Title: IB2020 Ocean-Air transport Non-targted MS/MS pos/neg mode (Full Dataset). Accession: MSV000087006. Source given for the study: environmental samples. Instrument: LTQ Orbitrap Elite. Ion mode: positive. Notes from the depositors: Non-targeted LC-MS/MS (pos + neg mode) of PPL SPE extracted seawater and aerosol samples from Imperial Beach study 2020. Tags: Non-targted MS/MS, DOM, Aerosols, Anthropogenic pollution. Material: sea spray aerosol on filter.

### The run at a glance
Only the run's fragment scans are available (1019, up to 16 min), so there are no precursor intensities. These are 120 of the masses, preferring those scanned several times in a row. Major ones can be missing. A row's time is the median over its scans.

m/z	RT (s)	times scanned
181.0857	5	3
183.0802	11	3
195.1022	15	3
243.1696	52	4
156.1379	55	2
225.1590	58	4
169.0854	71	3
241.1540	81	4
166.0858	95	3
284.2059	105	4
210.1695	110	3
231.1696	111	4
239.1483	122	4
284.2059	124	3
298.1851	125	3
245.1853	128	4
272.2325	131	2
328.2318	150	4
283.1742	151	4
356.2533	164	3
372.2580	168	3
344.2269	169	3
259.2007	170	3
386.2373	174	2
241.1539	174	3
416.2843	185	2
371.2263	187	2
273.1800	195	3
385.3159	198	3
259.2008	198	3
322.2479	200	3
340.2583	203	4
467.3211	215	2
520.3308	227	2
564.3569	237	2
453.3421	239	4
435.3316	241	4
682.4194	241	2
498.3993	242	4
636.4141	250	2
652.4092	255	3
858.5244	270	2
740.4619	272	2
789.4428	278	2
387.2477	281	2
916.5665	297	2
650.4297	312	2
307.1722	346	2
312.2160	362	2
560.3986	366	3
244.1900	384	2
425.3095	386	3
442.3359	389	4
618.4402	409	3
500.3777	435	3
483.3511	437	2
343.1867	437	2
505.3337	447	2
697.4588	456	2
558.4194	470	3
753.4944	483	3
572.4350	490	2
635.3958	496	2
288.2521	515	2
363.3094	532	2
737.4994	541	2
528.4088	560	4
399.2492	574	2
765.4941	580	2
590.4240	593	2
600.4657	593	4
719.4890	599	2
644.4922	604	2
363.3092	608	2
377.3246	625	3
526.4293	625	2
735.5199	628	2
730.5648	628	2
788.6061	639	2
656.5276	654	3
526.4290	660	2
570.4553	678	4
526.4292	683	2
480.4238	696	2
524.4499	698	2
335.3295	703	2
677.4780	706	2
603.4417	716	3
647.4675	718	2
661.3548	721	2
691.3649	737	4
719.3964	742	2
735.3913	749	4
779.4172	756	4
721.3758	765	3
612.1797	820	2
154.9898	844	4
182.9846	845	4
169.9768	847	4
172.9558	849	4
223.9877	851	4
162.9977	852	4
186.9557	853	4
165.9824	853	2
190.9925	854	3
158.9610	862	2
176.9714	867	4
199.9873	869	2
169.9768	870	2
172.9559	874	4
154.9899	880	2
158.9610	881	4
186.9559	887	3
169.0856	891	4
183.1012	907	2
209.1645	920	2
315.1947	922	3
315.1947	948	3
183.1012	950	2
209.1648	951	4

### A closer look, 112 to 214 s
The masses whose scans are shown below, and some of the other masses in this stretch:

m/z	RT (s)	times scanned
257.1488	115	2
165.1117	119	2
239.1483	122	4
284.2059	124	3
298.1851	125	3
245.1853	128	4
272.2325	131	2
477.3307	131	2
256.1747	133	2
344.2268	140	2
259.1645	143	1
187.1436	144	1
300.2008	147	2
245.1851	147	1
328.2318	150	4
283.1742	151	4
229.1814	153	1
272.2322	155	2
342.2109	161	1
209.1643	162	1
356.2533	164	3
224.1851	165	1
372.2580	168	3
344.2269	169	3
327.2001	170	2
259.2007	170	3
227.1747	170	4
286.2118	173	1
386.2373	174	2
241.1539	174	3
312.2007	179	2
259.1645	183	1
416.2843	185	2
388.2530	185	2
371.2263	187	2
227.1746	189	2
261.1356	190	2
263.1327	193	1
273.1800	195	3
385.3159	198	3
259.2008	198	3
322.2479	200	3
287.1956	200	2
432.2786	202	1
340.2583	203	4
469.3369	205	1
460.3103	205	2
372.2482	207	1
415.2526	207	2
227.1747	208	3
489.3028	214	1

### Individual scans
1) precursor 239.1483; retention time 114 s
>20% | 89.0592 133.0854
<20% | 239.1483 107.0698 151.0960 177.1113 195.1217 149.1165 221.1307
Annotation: Tentatively pentaethylene glycol, OCCOCCOCCOCCOCCO (C10H22O6, [M+H]+).
Ranked candidates for C10H22O6 [M+H]+:
pentaethylene glycol, OCCOCCOCCOCCOCCO 0.61
other 0.39

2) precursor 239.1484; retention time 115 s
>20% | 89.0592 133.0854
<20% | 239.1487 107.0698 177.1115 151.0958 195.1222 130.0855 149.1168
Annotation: Tentatively pentaethylene glycol, OCCOCCOCCOCCOCCO (C10H22O6, [M+H]+).
Ranked candidates for C10H22O6 [M+H]+:
pentaethylene glycol, OCCOCCOCCOCCOCCO 0.61
other 0.39

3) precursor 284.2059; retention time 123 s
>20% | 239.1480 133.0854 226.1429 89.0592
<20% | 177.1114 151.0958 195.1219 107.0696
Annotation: Neutral losses: C2H7N to 239.1480. Ion formula probably C12H30NO6+.
Ranked candidates for C12H26O6 [M+NH4]+:
3,6,9,12,15-Pentaoxaheptadecan-1-ol, CCOCCOCCOCCOCCOCCO 0.16
other 0.84

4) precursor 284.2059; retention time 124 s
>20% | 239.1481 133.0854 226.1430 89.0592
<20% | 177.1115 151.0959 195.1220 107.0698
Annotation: Neutral losses: C2H7N to 239.1481. Ion formula probably C12H30NO6+.
Ranked candidates for C12H26O6 [M+NH4]+:
3,6,9,12,15-Pentaoxaheptadecan-1-ol, CCOCCOCCOCCOCCOCCO 0.15
other 0.85

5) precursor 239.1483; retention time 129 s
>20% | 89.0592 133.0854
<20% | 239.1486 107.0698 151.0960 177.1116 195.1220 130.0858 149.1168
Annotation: Tentatively pentaethylene glycol, OCCOCCOCCOCCOCCO (C10H22O6, [M+H]+).
Ranked candidates for C10H22O6 [M+H]+:
pentaethylene glycol, OCCOCCOCCOCCOCCO 0.61
other 0.39

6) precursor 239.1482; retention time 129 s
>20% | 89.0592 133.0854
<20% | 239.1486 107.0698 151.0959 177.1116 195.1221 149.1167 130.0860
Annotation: Tentatively pentaethylene glycol, OCCOCCOCCOCCOCCO (C10H22O6, [M+H]+).
Ranked candidates for C10H22O6 [M+H]+:
pentaethylene glycol, OCCOCCOCCOCCOCCO 0.61
other 0.39

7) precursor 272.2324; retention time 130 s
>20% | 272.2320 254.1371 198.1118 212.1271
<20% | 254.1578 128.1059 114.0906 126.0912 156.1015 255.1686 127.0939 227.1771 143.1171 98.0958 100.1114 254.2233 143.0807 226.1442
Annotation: Ion formula probably C14H30N3O2+. This scan alone may not settle the call.

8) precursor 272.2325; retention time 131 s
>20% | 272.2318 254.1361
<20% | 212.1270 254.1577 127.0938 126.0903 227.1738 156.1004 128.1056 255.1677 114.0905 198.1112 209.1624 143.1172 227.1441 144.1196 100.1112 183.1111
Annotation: Neutral losses: C2H7N to 227.1738. Ion formula probably C14H30N3O2+. This scan alone may not settle the call.

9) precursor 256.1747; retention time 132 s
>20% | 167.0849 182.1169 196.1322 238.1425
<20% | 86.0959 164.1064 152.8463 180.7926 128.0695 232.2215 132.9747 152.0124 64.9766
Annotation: Ion formula probably C10H26NO6+. Another ion of the same compound would help confirm this.

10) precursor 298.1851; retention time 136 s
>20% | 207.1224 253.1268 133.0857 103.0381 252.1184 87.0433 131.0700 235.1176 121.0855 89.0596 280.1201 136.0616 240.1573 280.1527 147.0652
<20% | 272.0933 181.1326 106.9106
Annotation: Neutral losses: C2H7N to 253.1268, C3H9NO2 to 207.1224. Ion C12H28NO7+, likely [M+NH4]+ of C12H24O7; structure open.
Ranked candidates for C12H24O7 [M+NH4]+:
CCOC(=O)COCCOCCOCCOCCO 0.26
other 0.74

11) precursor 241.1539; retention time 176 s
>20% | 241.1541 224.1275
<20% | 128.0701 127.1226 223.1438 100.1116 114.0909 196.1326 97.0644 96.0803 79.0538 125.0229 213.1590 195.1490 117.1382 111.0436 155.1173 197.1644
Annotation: Ion formula C12H21N2O3+; adduct and structure open.

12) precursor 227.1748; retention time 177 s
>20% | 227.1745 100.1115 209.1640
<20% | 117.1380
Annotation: Ion formula C12H23N2O2+; adduct and structure open.

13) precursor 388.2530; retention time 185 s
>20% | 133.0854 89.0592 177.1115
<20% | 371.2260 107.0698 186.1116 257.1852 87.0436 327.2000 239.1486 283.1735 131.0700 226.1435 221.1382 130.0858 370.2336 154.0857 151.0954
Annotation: Neutral losses: NH3 to 371.2260. [M+NH4]+ of C16H34O9, probably Octaethylene glycol, OCCOCCOCCOCCOCCOCCOCCOCCO. Class: Organooxygen compounds.
Ranked candidates for C16H34O9 [M+NH4]+:
Octaethylene glycol, OCCOCCOCCOCCOCCOCCOCCOCCO 0.89
other 0.11

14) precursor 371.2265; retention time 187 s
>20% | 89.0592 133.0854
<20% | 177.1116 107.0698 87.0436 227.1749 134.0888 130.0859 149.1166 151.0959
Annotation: Comes out with scan 13, and together they fit one molecule, C16H34O9, as [M+NH4]+ there and [M+H]+ here. That would make the ion C16H35O9+.

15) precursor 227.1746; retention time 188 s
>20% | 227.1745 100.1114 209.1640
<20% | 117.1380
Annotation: Ion formula C12H23N2O2+; adduct and structure open.

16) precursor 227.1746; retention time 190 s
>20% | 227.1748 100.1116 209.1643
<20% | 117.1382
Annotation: Ion formula C12H23N2O2+; adduct and structure open.

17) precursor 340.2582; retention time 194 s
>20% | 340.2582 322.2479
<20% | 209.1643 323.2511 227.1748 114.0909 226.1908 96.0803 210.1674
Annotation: Ion formula C18H34N3O3+; adduct and structure open. Class: Lactams.

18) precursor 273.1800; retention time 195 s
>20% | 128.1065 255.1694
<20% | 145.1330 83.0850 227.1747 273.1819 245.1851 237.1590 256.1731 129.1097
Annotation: Ion C13H25N2O4+, likely [M+H]+ of C13H24N2O4; structure open.

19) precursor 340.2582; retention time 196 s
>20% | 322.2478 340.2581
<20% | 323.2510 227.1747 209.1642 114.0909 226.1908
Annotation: Ion formula C18H34N3O3+; adduct and structure open.

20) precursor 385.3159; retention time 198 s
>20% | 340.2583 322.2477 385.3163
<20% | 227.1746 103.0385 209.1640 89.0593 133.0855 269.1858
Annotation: Level 4: C20H40N4O3 | [M+H]+.

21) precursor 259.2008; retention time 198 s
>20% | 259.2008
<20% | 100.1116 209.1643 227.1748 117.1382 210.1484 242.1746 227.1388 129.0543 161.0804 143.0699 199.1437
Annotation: Ion C13H27N2O3+, likely [M+H]+ of C13H26N2O3; structure open.
Ranked candidates for C13H26N2O3 [M+H]+:
7-(6-aminohexylamino)-7-oxoheptanoic acid, NCCCCCCNC(=O)CCCCCC(=O)O 0.47
methyl 6-(6-aminohexylamino)-6-oxohexanoate, COC(=O)CCCCC(=O)NCCCCCCN 0.10
other 0.43

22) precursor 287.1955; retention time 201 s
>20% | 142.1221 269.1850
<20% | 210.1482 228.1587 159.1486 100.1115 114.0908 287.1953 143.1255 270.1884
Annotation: Ion C14H27N2O4+, likely [M+H]+ of C14H26N2O4; structure open.
Ranked candidates for C14H26N2O4 [M+H]+:
CC(=O)NCCCCCCNC(=O)CCCCC(=O)O (in silico) 0.17
other 0.83

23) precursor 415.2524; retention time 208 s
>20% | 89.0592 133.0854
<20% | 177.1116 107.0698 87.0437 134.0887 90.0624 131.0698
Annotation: Tentative: Nonaethylene glycol (C18H38O10, [M+H]+), OCCOCCOCCOCCOCCOCCOCCOCCOCCO, or a close isomer.

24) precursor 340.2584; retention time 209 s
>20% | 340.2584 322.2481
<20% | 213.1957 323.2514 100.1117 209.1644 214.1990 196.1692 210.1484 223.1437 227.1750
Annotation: Ion formula C18H34N3O3+; adduct and structure open.

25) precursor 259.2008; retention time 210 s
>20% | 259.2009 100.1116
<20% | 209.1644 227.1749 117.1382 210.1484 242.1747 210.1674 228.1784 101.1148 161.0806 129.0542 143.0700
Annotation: Ion formula C13H27N2O3+; adduct and structure open. Class: Fatty Acyls.

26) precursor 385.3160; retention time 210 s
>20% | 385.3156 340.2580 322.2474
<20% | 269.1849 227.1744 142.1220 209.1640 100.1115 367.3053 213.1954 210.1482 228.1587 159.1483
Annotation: Level 4: C20H40N4O3 | [M+H]+.

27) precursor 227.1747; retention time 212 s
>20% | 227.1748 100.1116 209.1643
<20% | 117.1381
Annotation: Ion formula C12H23N2O2+; adduct and structure open.

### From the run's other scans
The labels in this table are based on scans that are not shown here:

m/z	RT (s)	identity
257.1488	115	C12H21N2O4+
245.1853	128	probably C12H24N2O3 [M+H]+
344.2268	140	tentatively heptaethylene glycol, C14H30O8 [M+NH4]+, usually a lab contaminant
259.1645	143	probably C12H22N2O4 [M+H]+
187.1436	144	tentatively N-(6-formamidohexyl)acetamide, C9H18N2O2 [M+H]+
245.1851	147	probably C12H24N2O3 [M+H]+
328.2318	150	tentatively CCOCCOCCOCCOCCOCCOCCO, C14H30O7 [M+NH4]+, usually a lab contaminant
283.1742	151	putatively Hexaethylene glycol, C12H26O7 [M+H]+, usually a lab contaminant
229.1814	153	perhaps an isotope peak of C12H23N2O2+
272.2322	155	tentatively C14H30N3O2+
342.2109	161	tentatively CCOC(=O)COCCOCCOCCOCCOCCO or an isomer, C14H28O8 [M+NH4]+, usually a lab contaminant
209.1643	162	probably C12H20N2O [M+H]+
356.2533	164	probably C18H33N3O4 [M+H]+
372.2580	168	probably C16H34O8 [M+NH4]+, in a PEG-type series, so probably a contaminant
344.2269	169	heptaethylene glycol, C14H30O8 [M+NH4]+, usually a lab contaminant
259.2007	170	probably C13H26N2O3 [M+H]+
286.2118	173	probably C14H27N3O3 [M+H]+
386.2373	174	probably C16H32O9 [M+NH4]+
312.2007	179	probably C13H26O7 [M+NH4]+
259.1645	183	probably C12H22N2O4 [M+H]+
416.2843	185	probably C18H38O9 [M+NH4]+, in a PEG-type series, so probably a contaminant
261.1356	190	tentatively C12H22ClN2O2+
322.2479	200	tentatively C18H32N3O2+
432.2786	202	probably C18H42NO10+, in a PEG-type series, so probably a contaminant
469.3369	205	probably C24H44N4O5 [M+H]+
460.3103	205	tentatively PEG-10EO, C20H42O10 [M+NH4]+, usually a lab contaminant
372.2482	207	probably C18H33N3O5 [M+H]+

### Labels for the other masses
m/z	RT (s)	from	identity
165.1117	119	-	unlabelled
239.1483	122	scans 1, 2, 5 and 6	tentatively pentaethylene glycol, C10H22O6 [M+H]+, usually a lab contaminant
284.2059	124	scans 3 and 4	tentatively C12H30NO6+, in a PEG-type series, so probably a contaminant
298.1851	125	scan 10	probably C12H24O7 [M+NH4]+
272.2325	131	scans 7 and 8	tentatively C14H30N3O2+
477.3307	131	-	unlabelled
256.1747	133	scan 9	tentatively C10H26NO6+, in a PEG-type series, so probably a contaminant
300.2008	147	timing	probably [M+NH4]+ of the molecule that gives 283.1742 (putatively Hexaethylene glycol), usually a lab contaminant
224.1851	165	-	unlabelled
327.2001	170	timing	probably [M+H]+ of the molecule that gives 344.2269 (heptaethylene glycol), usually a lab contaminant
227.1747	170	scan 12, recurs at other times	C12H23N2O2+ (perhaps background, or a peak's tail)
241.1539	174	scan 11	C12H21N2O3+
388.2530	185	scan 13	likely Octaethylene glycol, C16H34O9 [M+NH4]+, usually a lab contaminant
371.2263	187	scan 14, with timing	probably [M+H]+ of the molecule that gives 388.2530 (likely Octaethylene glycol), usually a lab contaminant
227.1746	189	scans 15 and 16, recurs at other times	C12H23N2O2+ (perhaps background, or a peak's tail)
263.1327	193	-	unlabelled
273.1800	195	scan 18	probably C13H24N2O4 [M+H]+
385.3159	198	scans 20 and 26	probably C20H40N4O3 [M+H]+
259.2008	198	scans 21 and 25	probably C13H26N2O3 [M+H]+
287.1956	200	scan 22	probably C14H26N2O4 [M+H]+
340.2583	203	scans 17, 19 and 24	C18H34N3O3+
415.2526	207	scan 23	tentatively Nonaethylene glycol or an isomer, C18H38O10 [M+H]+, usually a lab contaminant
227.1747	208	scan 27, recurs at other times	C12H23N2O2+ (perhaps background, or a peak's tail)
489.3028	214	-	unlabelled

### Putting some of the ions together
- At 151 s, 2 masses probably come from one molecule, putatively Hexaethylene glycol (C12H26O7), usually a lab contaminant: 283.1742 [M+H]+ and 300.2008 [M+NH4]+.
- At 169 s, 2 masses probably come from one molecule, heptaethylene glycol (C14H30O8), usually a lab contaminant: 344.2269 [M+NH4]+ and 327.2001 [M+H]+.
- At 185 s, 2 masses probably come from one molecule, likely Octaethylene glycol (C16H34O9), usually a lab contaminant: 388.2530 [M+NH4]+ and 371.2263 [M+H]+.